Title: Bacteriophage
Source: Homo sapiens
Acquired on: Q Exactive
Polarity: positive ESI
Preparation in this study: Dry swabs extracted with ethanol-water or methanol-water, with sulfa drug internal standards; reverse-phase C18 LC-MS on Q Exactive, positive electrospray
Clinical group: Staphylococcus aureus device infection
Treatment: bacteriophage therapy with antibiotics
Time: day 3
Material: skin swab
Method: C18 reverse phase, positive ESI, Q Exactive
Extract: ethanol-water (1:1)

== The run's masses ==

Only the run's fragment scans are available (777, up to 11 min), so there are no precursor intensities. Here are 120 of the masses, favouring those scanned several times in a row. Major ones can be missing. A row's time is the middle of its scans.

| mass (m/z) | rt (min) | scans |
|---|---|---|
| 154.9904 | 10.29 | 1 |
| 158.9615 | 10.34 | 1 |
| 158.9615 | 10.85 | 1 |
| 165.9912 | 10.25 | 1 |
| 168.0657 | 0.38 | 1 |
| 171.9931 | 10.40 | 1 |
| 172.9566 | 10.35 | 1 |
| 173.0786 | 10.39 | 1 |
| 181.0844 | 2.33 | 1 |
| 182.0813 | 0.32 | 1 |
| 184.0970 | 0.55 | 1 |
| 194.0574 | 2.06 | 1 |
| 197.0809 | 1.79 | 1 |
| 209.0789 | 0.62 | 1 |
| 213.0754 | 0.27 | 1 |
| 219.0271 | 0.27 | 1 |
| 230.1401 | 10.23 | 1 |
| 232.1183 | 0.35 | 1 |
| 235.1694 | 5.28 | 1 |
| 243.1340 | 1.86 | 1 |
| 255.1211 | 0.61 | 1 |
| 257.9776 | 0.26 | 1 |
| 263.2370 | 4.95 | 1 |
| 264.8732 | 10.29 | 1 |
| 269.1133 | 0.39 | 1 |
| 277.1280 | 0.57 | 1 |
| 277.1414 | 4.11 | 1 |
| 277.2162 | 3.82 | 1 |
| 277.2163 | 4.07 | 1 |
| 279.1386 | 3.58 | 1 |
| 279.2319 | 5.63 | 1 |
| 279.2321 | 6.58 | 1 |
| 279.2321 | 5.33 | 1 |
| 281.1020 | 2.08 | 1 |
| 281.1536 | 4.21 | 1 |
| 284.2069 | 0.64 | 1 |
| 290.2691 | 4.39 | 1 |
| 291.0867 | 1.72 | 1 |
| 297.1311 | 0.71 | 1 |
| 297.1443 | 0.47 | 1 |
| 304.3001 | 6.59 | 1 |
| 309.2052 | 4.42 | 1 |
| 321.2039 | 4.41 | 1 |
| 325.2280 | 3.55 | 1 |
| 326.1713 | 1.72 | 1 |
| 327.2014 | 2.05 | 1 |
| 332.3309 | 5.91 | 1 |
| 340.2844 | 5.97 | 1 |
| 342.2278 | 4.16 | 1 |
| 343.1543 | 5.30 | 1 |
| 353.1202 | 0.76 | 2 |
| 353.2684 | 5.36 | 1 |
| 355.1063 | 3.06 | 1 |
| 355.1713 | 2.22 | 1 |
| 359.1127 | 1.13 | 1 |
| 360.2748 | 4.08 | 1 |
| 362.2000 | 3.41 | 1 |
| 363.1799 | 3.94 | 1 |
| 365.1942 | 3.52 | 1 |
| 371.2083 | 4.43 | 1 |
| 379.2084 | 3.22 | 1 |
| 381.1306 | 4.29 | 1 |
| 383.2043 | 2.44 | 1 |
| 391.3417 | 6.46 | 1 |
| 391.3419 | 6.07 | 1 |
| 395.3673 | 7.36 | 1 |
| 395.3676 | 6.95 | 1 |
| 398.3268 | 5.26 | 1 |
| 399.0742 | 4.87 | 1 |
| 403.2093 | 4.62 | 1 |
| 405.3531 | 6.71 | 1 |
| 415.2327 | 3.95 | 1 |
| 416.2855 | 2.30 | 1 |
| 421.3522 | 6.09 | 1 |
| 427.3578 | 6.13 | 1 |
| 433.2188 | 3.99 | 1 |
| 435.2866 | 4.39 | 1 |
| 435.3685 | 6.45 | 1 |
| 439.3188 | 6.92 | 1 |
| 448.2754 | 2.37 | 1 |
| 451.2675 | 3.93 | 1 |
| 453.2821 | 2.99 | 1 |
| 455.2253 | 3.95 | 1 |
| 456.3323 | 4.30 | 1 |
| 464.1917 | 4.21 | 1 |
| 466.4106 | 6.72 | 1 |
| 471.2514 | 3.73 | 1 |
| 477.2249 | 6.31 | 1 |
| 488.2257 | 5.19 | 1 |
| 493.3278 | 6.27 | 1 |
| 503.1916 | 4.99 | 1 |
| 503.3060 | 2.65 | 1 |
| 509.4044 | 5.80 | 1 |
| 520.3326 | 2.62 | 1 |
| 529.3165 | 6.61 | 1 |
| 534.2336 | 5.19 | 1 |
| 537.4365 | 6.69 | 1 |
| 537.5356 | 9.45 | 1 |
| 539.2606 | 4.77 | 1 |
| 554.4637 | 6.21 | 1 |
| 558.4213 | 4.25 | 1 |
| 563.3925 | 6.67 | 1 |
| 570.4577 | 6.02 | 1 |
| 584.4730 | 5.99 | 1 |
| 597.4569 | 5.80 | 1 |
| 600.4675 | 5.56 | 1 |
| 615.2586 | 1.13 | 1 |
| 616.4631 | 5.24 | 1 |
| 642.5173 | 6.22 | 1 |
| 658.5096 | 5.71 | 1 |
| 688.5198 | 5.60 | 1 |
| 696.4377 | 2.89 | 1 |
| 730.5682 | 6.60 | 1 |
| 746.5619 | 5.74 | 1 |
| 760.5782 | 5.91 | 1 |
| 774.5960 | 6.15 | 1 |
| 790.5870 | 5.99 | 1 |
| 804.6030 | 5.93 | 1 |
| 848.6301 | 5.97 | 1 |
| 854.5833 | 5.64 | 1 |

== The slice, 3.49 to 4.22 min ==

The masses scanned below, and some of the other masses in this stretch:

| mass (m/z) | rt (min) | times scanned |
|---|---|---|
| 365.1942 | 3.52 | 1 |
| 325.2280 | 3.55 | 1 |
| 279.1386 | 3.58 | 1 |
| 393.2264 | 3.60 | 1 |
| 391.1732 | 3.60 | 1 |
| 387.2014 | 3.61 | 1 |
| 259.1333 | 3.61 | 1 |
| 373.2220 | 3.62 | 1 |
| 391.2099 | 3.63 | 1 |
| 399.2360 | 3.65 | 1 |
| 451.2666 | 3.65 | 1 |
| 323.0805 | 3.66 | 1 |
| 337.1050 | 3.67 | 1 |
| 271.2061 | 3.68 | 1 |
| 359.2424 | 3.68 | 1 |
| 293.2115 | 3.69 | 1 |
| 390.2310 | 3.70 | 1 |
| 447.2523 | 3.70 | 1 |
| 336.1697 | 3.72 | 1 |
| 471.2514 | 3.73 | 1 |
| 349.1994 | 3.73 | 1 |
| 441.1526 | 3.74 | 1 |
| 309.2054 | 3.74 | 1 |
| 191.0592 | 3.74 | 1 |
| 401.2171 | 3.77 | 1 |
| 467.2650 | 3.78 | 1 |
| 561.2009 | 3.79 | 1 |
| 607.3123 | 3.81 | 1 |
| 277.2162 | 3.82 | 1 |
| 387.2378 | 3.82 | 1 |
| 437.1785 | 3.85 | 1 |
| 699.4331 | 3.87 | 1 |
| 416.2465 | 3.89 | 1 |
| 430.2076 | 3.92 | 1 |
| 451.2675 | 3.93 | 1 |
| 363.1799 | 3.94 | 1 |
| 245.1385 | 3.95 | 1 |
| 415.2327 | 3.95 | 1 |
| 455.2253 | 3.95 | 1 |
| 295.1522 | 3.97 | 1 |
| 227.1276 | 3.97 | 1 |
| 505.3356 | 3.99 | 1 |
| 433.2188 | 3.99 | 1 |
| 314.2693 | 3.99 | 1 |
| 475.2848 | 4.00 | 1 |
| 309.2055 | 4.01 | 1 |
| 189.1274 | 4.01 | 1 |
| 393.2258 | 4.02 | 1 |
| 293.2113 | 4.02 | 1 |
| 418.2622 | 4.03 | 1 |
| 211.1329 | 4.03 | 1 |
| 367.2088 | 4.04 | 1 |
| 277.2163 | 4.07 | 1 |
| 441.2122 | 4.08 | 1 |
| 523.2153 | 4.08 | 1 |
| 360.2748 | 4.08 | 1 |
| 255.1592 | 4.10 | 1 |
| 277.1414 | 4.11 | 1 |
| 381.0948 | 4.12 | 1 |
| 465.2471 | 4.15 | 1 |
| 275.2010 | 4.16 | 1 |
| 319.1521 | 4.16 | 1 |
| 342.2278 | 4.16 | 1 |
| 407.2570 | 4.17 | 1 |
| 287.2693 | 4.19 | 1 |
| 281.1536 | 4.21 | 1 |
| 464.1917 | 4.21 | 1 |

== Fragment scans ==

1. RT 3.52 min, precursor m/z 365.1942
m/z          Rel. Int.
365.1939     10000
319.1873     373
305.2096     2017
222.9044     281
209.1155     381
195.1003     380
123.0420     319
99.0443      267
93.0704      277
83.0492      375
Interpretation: Likely formula C18H30O6 ([M+Na]+, ion C18H30NaO6+). This scan alone may not settle the call. (p = 0.71).
Peak assignments:
  m/z 83.0492 C5H7O+
  m/z 93.0704 C7H9+
  m/z 99.0443 C5H7O2+
  m/z 123.0420 C5H8NaO2+
  m/z 195.1003 C9H16NaO3+ (C9H14O3 lost)
  m/z 209.1155 C10H18NaO3+ (C8H12O3 lost)
  m/z 319.1873 C17H28NaO4+ (CH2O2 lost)
  m/z 365.1939 C18H30NaO6+ precursor

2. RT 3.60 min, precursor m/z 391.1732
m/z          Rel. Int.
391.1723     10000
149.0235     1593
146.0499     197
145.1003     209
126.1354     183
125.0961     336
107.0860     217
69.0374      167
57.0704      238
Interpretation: By mass alone: 125.0961 C8H13O+, 107.0860 C8H11+, 57.0704 C4H9+. Tentative formulas, best first: C19H28NaO7+ 0.38. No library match.

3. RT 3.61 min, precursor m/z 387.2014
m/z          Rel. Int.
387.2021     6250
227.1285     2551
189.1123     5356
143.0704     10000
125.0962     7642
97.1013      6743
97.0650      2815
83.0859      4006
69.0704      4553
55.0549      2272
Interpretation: Likely formula C19H30O8 ([M+H]+, ion C19H31O8+). (p = 0.79).
Peak assignments:
  m/z 55.0549 C4H7+
  m/z 69.0704 C5H9+
  m/z 83.0859 C6H11+
  m/z 97.0650 C6H9O+
  m/z 97.1013 C7H13+
  m/z 125.0962 C8H13O+
  m/z 143.0704 C7H11O3+
  m/z 189.1123 C9H17O4+ (C10H14O4 lost)
  m/z 227.1285 C12H19O4+ (C7H12O4 lost)
  m/z 387.2021 C19H31O8+ precursor

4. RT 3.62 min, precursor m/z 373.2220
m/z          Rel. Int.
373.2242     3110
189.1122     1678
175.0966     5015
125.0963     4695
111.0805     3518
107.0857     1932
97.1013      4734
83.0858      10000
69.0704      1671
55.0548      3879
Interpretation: Best ion formula, uncertain: C19H33O7+. (p = 0.88).
Peak assignments:
  m/z 55.0548 C4H7+
  m/z 69.0704 C5H9+
  m/z 83.0858 C6H11+
  m/z 97.1013 C7H13+
  m/z 107.0857 C8H11+
  m/z 111.0805 C7H11O+
  m/z 125.0963 C8H13O+
  m/z 175.0966 C8H15O4+ (C11H18O3 lost)
  m/z 189.1122 C9H17O4+ (C10H16O3 lost)
  m/z 373.2242 C19H33O7+ precursor

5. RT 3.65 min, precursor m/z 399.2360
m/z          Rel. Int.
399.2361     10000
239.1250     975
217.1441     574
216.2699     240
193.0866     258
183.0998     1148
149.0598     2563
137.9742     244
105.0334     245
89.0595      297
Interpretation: Likely formula C19H36O7 ([M+Na]+, ion C19H36NaO7+). (p = 0.84).
Peak assignments:
  m/z 89.0595 C4H9O2+
  m/z 105.0334 C7H5O+
  m/z 149.0598 C9H9O2+
  m/z 183.0998 C8H16NaO3+
  m/z 193.0866 C11H13O3+
  m/z 217.1441 C11H21O4+ (C8H15NaO3 lost)
  m/z 239.1250 C11H20NaO4+ (C8H16O3 lost)
  m/z 399.2361 C19H36NaO7+ precursor

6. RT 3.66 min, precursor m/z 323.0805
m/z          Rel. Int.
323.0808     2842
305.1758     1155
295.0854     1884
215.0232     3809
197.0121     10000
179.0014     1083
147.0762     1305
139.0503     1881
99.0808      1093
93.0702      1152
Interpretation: Likely metal adduct ion. This scan alone may not settle the call. (p = 0.69)

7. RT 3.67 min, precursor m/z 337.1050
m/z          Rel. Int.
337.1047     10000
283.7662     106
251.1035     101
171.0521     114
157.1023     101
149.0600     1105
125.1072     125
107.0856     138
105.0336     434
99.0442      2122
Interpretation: Best ion formula, uncertain: C18H18NaO5+. This scan alone may not settle the call. (p = 0.79).
Peak assignments:
  m/z 99.0442 C5H7O2+
  m/z 105.0336 C7H5O+
  m/z 107.0856 C8H11+
  m/z 149.0600 C9H9O2+ (C9H9NaO3 lost)
  m/z 157.1023 C12H13+ (C6H5NaO5 lost)
  m/z 337.1047 C18H18NaO5+ precursor

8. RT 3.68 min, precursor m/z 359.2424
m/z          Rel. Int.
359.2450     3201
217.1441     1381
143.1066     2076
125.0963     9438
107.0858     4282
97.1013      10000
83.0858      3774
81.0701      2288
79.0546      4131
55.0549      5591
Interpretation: By mass alone: 143.1066 C8H15O2+, 125.0963 C8H13O+, 107.0858 C8H11+, 97.1013 C7H13+, 83.0858 C6H11+, 81.0701 C6H9+, 79.0546 C6H7+. No confident formula. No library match.

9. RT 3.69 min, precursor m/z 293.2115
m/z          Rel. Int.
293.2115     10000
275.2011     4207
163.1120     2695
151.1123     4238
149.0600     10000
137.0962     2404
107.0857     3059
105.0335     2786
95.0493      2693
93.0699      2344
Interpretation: Ion formula C18H29O3+; adduct and structure open. (p = 1.00).
Peak assignments:
  m/z 93.0699 C7H9+
  m/z 95.0493 C6H7O+ (C12H22O2 lost)
  m/z 105.0335 C7H5O+ (C11H24O2 lost)
  m/z 107.0857 C8H11+ (C10H18O3 lost)
  m/z 137.0962 C9H13O+ (C9H16O2 lost)
  m/z 149.0600 C9H9O2+ (C9H20O lost)
  m/z 151.1123 C10H15O+ (C8H14O2 lost)
  m/z 163.1120 C11H15O+ (C7H14O2 lost)
  m/z 275.2011 C18H27O2+ (H2O lost)
  m/z 293.2115 C18H29O3+ precursor

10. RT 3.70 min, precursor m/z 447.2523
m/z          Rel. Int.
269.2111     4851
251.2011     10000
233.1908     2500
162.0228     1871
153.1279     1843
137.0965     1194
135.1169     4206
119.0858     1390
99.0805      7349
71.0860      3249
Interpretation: By mass alone: 153.1279 C10H17O+, 137.0965 C9H13O+, 135.1169 C10H15+, 119.0858 C9H11+, 99.0805 C6H11O+, 71.0860 C5H11+. No confident formula. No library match.

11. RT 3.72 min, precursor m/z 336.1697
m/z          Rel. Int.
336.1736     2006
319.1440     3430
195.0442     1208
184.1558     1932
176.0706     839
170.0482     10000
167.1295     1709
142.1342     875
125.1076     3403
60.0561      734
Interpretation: Precursor loses NH3 to 319.1440. Tentative formulas, best first: C12H26N5O4S+ 0.83. The first would be C12H25N5O4S as [M+H]+. Under C12H26N5O4S+: fragment formulas: 319.1440 C12H23N4O4S+, 195.0442 C5H11N2O4S+, 184.1558 C8H18N5+, 176.0706 C10H10NO2+, 170.0482 C4H12NO4S+, 167.1295 C8H15N4+, 142.1342 C7H16N3+, 125.1076 C7H13N2+. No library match.

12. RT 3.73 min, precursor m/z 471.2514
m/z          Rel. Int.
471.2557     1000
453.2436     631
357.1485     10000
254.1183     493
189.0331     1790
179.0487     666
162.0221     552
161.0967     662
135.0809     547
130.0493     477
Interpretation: By mass alone: 135.0809 C9H11O+. Tentative formulas, best first: C23H39N2O6S+ 0.18. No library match.

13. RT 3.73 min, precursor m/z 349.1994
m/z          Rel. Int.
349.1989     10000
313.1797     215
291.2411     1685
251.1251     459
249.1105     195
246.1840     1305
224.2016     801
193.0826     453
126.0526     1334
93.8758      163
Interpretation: Best ion formula, uncertain: C18H30NaO5+. Another ion of the same compound would help confirm this.

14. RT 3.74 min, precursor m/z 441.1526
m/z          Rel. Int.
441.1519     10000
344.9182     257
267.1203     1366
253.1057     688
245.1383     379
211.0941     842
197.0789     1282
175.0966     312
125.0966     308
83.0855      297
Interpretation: Likely formula C22H26O8 ([M+Na]+, ion C22H26NaO8+). (p = 0.71).
Peak assignments:
  m/z 83.0855 C6H11+
  m/z 125.0966 C8H13O+
  m/z 175.0966 C8H15O4+
  m/z 197.0789 C8H14NaO4+
  m/z 211.0941 C9H16NaO4+
  m/z 245.1383 C12H21O5+ (C10H5NaO3 lost)
  m/z 253.1057 C11H18NaO5+ (C11H8O3 lost)
  m/z 267.1203 C12H20NaO5+ (C10H6O3 lost)
  m/z 441.1519 C22H26NaO8+ precursor

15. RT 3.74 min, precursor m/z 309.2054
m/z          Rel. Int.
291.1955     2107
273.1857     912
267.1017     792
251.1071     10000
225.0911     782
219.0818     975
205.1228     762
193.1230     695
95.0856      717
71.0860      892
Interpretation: Ion formula C18H29O4+; adduct and structure open. This scan alone may not settle the call. Some main peaks are unassigned, so the spectrum may be mixed.

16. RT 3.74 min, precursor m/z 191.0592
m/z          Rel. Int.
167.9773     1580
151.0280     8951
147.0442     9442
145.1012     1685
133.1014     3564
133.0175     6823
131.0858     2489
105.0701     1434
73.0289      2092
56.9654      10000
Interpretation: Likely calcium adduct ion: CaC6H15O4+. (p = 0.63)

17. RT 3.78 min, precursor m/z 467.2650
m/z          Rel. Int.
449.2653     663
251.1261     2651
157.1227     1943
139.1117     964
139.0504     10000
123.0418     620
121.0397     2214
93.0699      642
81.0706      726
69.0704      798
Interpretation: By mass alone: 157.1227 C9H17O2+, 139.1117 C9H15O+, 139.0504 C6H7N2O2+, 93.0699 C7H9+, 69.0704 C5H9+. Tentative formulas, best first: C26H35N4O4+ 0.16. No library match.

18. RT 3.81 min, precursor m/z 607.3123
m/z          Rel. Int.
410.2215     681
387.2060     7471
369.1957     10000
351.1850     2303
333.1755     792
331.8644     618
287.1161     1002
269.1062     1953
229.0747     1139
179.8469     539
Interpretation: Likely formula C33H42N4O7 ([M+H]+, ion C33H43N4O7+). (p = 0.88). Likely class: Tetrapyrroles and derivatives. This scan alone may not settle the call.
Peak assignments:
  m/z 287.1161 C16H17NO4+•
  m/z 351.1850 C25H23N2+
  m/z 369.1957 C25H25N2O+
  m/z 387.2060 C25H27N2O2+

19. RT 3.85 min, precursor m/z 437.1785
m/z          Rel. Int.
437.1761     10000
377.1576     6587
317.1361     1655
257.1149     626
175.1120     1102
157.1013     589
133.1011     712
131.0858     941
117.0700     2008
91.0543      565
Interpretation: Precursor loses C2H4O2 to 377.1576. By mass alone: 157.1013 C12H13+, 133.1011 C10H13+, 131.0858 C10H11+, 117.0700 C9H9+, 91.0543 C7H7+. Tentative formulas, best first: C20H30NaO9+ 0.28. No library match.

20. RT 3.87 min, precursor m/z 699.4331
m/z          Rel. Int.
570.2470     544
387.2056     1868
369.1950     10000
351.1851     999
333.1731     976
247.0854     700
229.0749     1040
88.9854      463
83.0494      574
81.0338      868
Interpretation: By mass alone: 83.0494 C5H7O+, 81.0338 C5H5O+. No confident formula. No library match.

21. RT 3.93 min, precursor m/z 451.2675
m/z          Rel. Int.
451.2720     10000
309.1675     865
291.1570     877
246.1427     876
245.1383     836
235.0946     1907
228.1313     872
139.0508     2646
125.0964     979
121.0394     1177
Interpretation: By mass alone: 139.0508 C6H7N2O2+, 125.0964 C8H13O+, 121.0394 C6H5N2O+. No confident formula. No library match.

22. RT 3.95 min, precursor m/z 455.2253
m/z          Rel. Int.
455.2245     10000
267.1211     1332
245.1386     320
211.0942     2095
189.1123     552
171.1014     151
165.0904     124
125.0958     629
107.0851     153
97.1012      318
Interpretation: Best ion formula, uncertain: C21H36NaO9+.
Peak assignments:
  m/z 97.1012 C7H13+
  m/z 107.0851 C8H11+
  m/z 125.0958 C8H13O+
  m/z 165.0904 C10H13O2+
  m/z 171.1014 C9H15O3+
  m/z 189.1123 C9H17O4+
  m/z 211.0942 C9H16NaO4+
  m/z 245.1386 C12H21O5+
  m/z 267.1211 C12H20NaO5+ (C9H16O4 lost)
  m/z 455.2245 C21H36NaO9+ precursor

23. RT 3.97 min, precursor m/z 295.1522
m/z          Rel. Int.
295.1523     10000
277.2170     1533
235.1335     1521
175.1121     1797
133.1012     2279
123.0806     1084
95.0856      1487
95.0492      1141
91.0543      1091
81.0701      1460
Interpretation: Best ion formula, uncertain: C14H24NaO5+. Another ion of the same compound would help confirm this. (p = 0.81).
Peak assignments:
  m/z 81.0701 C6H9+
  m/z 91.0543 C7H7+
  m/z 95.0492 C6H7O+
  m/z 95.0856 C7H11+
  m/z 123.0806 C8H11O+ (C6H13NaO4 lost)
  m/z 133.1012 C10H13+
  m/z 175.1121 C12H15O+
  m/z 235.1335 C14H19O3+
  m/z 295.1523 C14H24NaO5+ precursor

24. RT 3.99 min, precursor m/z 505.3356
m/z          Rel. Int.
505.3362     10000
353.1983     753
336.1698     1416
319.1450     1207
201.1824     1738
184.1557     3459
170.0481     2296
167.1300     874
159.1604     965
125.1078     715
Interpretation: Ion formula C24H50NaO9+; adduct and structure open. Another ion of the same compound would help confirm this. Some main peaks are unassigned, so the spectrum may be mixed.

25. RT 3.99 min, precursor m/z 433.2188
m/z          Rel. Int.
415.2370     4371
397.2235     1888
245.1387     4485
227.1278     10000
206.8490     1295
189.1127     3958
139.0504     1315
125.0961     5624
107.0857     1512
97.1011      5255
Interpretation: By mass alone: 139.0504 C6H7N2O2+, 125.0961 C8H13O+, 107.0857 C8H11+, 97.1011 C7H13+. Tentative formulas, best first: C19H33N2O9+ 0.21. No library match.

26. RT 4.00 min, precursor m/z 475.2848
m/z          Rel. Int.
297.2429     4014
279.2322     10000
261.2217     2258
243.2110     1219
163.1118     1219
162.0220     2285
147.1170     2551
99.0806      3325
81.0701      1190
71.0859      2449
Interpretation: Tentative formulas, best first: C31H39O4+ 0.71; C23H43N2O6S+ 0.17. Under C31H39O4+: assigned ions: 279.2322 C18H31O2+, 261.2217 C18H29O+, 243.2110 C18H27+, 163.1118 C11H15O+, 147.1170 C11H15+, 99.0806 C6H11O+, 81.0701 C6H9+, 71.0859 C5H11+. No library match.

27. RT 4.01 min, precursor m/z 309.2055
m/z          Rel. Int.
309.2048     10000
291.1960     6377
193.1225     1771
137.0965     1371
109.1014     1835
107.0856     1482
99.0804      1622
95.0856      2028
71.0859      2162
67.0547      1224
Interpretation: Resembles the [M+H-2H2O]+ spectrum of FA 18:2;O3 (m/z 293.2111); the precursor differs by +O. (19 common, 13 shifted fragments) That gives C18H29O4+. The link is tentative.
Peak assignments:
  m/z 67.0547 C5H7+
  m/z 95.0856 C7H11+
  m/z 99.0804 C6H11O+
  m/z 107.0856 C8H11+
  m/z 109.1014 C8H13+
  m/z 137.0965 C9H13O+ (C9H16O3 lost)
  m/z 291.1960 C18H27O3+ (H2O lost)
  m/z 309.2048 C18H29O4+ precursor

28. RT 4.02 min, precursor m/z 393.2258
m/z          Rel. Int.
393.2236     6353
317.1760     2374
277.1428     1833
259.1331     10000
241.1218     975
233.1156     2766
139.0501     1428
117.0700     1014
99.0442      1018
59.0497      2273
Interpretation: Best ion formula, uncertain: C20H34NaO6+. This scan alone may not settle the call.

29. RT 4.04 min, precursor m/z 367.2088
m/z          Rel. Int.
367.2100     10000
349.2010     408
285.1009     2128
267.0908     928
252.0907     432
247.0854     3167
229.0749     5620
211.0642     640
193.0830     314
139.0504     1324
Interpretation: Best ion formula, uncertain: C18H32NaO6+. This scan alone may not settle the call.

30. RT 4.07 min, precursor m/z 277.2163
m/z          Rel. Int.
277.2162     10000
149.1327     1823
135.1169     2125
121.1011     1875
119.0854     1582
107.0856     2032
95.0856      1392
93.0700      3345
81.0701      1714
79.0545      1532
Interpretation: Ion formula C18H29O2+; adduct and structure open. (p = 1.00).
Peak assignments:
  m/z 79.0545 C6H7+ (C12H22O2 lost)
  m/z 81.0701 C6H9+ (C12H20O2 lost)
  m/z 93.0700 C7H9+ (C11H20O2 lost)
  m/z 95.0856 C7H11+ (C11H18O2 lost)
  m/z 107.0856 C8H11+ (C10H18O2 lost)
  m/z 119.0854 C9H11+ (C9H18O2 lost)
  m/z 121.1011 C9H13+ (C9H16O2 lost)
  m/z 135.1169 C10H15+ (C8H14O2 lost)
  m/z 149.1327 C11H17+ (C7H12O2 lost)
  m/z 277.2162 C18H29O2+ precursor

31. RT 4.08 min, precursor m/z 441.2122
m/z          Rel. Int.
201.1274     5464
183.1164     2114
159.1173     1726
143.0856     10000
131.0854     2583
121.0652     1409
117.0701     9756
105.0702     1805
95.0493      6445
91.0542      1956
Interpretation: Likely formula C22H32O9 ([M+H]+, ion C22H33O9+). (p = 0.86).
Peak assignments:
  m/z 91.0542 C7H7+
  m/z 95.0493 C6H7O+
  m/z 105.0702 C8H9+
  m/z 117.0701 C9H9+
  m/z 121.0652 C8H9O+
  m/z 131.0854 C10H11+
  m/z 143.0856 C11H11+
  m/z 159.1173 C12H15+
  m/z 183.1164 C14H15+
  m/z 201.1274 C14H17O+

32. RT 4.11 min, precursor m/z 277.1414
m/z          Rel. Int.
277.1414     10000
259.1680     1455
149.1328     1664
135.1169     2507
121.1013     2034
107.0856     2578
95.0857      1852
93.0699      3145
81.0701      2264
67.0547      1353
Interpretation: Likely formula C14H22O4 ([M+Na]+, ion C14H22NaO4+). (p = 0.87).
Peak assignments:
  m/z 67.0547 C5H7+
  m/z 81.0701 C6H9+ (C8H13NaO4 lost)
  m/z 93.0699 C7H9+ (C7H13NaO4 lost)
  m/z 95.0857 C7H11+ (C7H11NaO4 lost)
  m/z 107.0856 C8H11+ (C6H11NaO4 lost)
  m/z 121.1013 C9H13+ (C5H9NaO4 lost)
  m/z 135.1169 C10H15+ (C4H7NaO4 lost)
  m/z 149.1328 C11H17+ (C3H5NaO4 lost)
  m/z 277.1414 C14H22NaO4+ precursor

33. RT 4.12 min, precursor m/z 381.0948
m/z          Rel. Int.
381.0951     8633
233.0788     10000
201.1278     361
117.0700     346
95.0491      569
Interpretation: Likely formula C19H18O7 ([M+Na]+, ion C19H18NaO7+). This scan alone may not settle the call. (p = 0.72).
Peak assignments:
  m/z 95.0491 C6H7O+
  m/z 233.0788 C11H14NaO4+ (C8H4O3 lost)
  m/z 381.0951 C19H18NaO7+ precursor

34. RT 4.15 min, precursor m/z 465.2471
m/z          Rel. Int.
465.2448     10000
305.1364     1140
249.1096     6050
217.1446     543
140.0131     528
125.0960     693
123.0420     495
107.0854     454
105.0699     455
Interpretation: Best ion formula, uncertain: C23H38NaO8+. This scan alone may not settle the call. (p = 0.65).
Peak assignments:
  m/z 105.0699 C8H9+
  m/z 107.0854 C8H11+
  m/z 123.0420 C5H8NaO2+
  m/z 125.0960 C8H13O+
  m/z 217.1446 C11H21O4+
  m/z 249.1096 C12H18NaO4+
  m/z 305.1364 C15H22NaO5+ (C8H16O3 lost)
  m/z 465.2448 C23H38NaO8+ precursor

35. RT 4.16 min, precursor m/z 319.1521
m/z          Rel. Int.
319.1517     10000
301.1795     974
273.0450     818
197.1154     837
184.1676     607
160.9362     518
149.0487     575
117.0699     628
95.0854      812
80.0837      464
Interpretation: Best ion formula, uncertain: C16H24NaO5+. This scan alone may not settle the call.

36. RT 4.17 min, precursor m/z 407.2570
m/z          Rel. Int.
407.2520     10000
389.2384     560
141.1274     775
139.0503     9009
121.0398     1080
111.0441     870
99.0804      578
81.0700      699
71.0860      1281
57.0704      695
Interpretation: By mass alone: 141.1274 C9H17O+, 139.0503 C6H7N2O2+, 111.0441 C6H7O2+, 99.0804 C6H11O+, 81.0700 C6H9+, 71.0860 C5H11+, 57.0704 C4H9+. No confident formula. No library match.

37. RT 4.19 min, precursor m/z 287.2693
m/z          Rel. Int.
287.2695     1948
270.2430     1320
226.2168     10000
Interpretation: Likely formula C16H34N2O2 ([M+H]+, ion C16H35N2O2+). (p = 0.99).
Ranked candidates for C16H34N2O2 [M+H]+:
  N-[2-(2-hydroxyethylamino)ethyl]dodecanamide, CCCCCCCCCCCC(=O)NCCNCCO (0.46)
  not listed (0.54)
Peak assignments:
  m/z 226.2168 C14H28NO+ (C2H7NO lost)
  m/z 270.2430 C16H32NO2+ (NH3 lost)
  m/z 287.2695 C16H35N2O2+ precursor

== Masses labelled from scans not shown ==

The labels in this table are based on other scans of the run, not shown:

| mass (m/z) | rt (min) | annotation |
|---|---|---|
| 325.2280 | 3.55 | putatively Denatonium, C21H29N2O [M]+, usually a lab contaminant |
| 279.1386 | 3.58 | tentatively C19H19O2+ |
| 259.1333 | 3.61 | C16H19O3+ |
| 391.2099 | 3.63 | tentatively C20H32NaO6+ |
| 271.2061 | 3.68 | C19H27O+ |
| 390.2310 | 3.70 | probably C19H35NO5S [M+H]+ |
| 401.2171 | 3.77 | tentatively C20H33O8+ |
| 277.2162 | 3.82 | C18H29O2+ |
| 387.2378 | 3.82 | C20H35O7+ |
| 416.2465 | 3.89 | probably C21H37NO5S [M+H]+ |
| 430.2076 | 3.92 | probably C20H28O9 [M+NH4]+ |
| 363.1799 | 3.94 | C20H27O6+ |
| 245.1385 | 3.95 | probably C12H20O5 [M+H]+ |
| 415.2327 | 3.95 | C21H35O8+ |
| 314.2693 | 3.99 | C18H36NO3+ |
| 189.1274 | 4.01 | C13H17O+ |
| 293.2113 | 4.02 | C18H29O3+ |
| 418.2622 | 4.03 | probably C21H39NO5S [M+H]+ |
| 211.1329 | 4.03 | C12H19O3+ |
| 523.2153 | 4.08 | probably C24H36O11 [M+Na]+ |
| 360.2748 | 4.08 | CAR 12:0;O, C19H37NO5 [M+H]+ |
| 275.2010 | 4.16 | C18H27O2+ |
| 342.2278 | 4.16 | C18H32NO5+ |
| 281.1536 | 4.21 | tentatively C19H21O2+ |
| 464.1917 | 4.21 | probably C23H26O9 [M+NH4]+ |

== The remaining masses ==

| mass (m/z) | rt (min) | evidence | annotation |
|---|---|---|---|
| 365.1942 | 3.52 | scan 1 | probably C18H30O6 [M+Na]+ |
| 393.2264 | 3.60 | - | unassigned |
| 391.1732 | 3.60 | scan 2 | unassigned |
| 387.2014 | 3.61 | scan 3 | probably C19H30O8 [M+H]+ |
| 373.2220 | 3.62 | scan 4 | tentatively C19H33O7+ |
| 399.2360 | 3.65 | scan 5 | probably C19H36O7 [M+Na]+ |
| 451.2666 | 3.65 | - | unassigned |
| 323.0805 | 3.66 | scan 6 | probably a metal adduct ion |
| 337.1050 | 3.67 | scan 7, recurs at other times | tentatively C18H18NaO5+ (perhaps background, or a peak's tail) |
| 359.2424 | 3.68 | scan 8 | unassigned |
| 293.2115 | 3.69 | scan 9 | C18H29O3+ |
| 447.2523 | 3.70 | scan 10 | unassigned |
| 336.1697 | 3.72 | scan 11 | unassigned |
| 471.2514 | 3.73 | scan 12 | unassigned |
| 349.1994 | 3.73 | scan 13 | tentatively C18H30NaO5+ |
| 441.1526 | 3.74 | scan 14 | probably C22H26O8 [M+Na]+ |
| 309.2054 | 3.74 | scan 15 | probably C18H29O4+ (the spectrum may be mixed) |
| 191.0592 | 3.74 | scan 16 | probably a calcium adduct ion |
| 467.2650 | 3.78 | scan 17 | unassigned |
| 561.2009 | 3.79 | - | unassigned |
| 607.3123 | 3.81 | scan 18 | probably C33H42N4O7 [M+H]+ |
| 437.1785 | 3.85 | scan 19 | unassigned |
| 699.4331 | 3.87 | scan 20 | unassigned |
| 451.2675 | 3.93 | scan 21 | unassigned |
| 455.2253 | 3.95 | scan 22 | tentatively C21H36NaO9+ |
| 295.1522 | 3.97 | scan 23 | tentatively C14H24NaO5+ |
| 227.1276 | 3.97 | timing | probably [M+H-H2O]+ of the molecule that gives 245.1385 (C12H20O5) |
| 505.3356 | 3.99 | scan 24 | probably C24H50NaO9+ (the spectrum may be mixed) |
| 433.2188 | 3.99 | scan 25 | unassigned |
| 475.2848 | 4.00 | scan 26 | unassigned |
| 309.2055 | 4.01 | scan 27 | C18H29O4+ |
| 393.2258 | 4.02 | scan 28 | tentatively C20H34NaO6+ |
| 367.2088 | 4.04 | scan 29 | tentatively C18H32NaO6+ |
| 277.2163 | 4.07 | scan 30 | C18H29O2+ |
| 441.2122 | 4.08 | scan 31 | probably C22H32O9 [M+H]+ |
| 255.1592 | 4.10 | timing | probably [M+H]+ of the molecule that gives 277.1414 (C14H22O4) |
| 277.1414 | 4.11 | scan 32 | probably C14H22O4 [M+Na]+ |
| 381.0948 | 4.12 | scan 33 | probably C19H18O7 [M+Na]+ |
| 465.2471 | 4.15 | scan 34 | tentatively C23H38NaO8+ |
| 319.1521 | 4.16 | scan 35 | tentatively C16H24NaO5+ |
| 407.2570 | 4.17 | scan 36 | unassigned |
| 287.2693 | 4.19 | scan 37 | probably C16H34N2O2 [M+H]+ |

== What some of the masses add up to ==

- At 3.95 min, 2 masses probably come from one molecule, C12H20O5: 245.1385 [M+H]+ and 227.1276 [M+H-H2O]+.
- At 4.11 min, 2 masses probably come from one molecule, C14H22O4: 277.1414 [M+Na]+ and 255.1592 [M+H]+.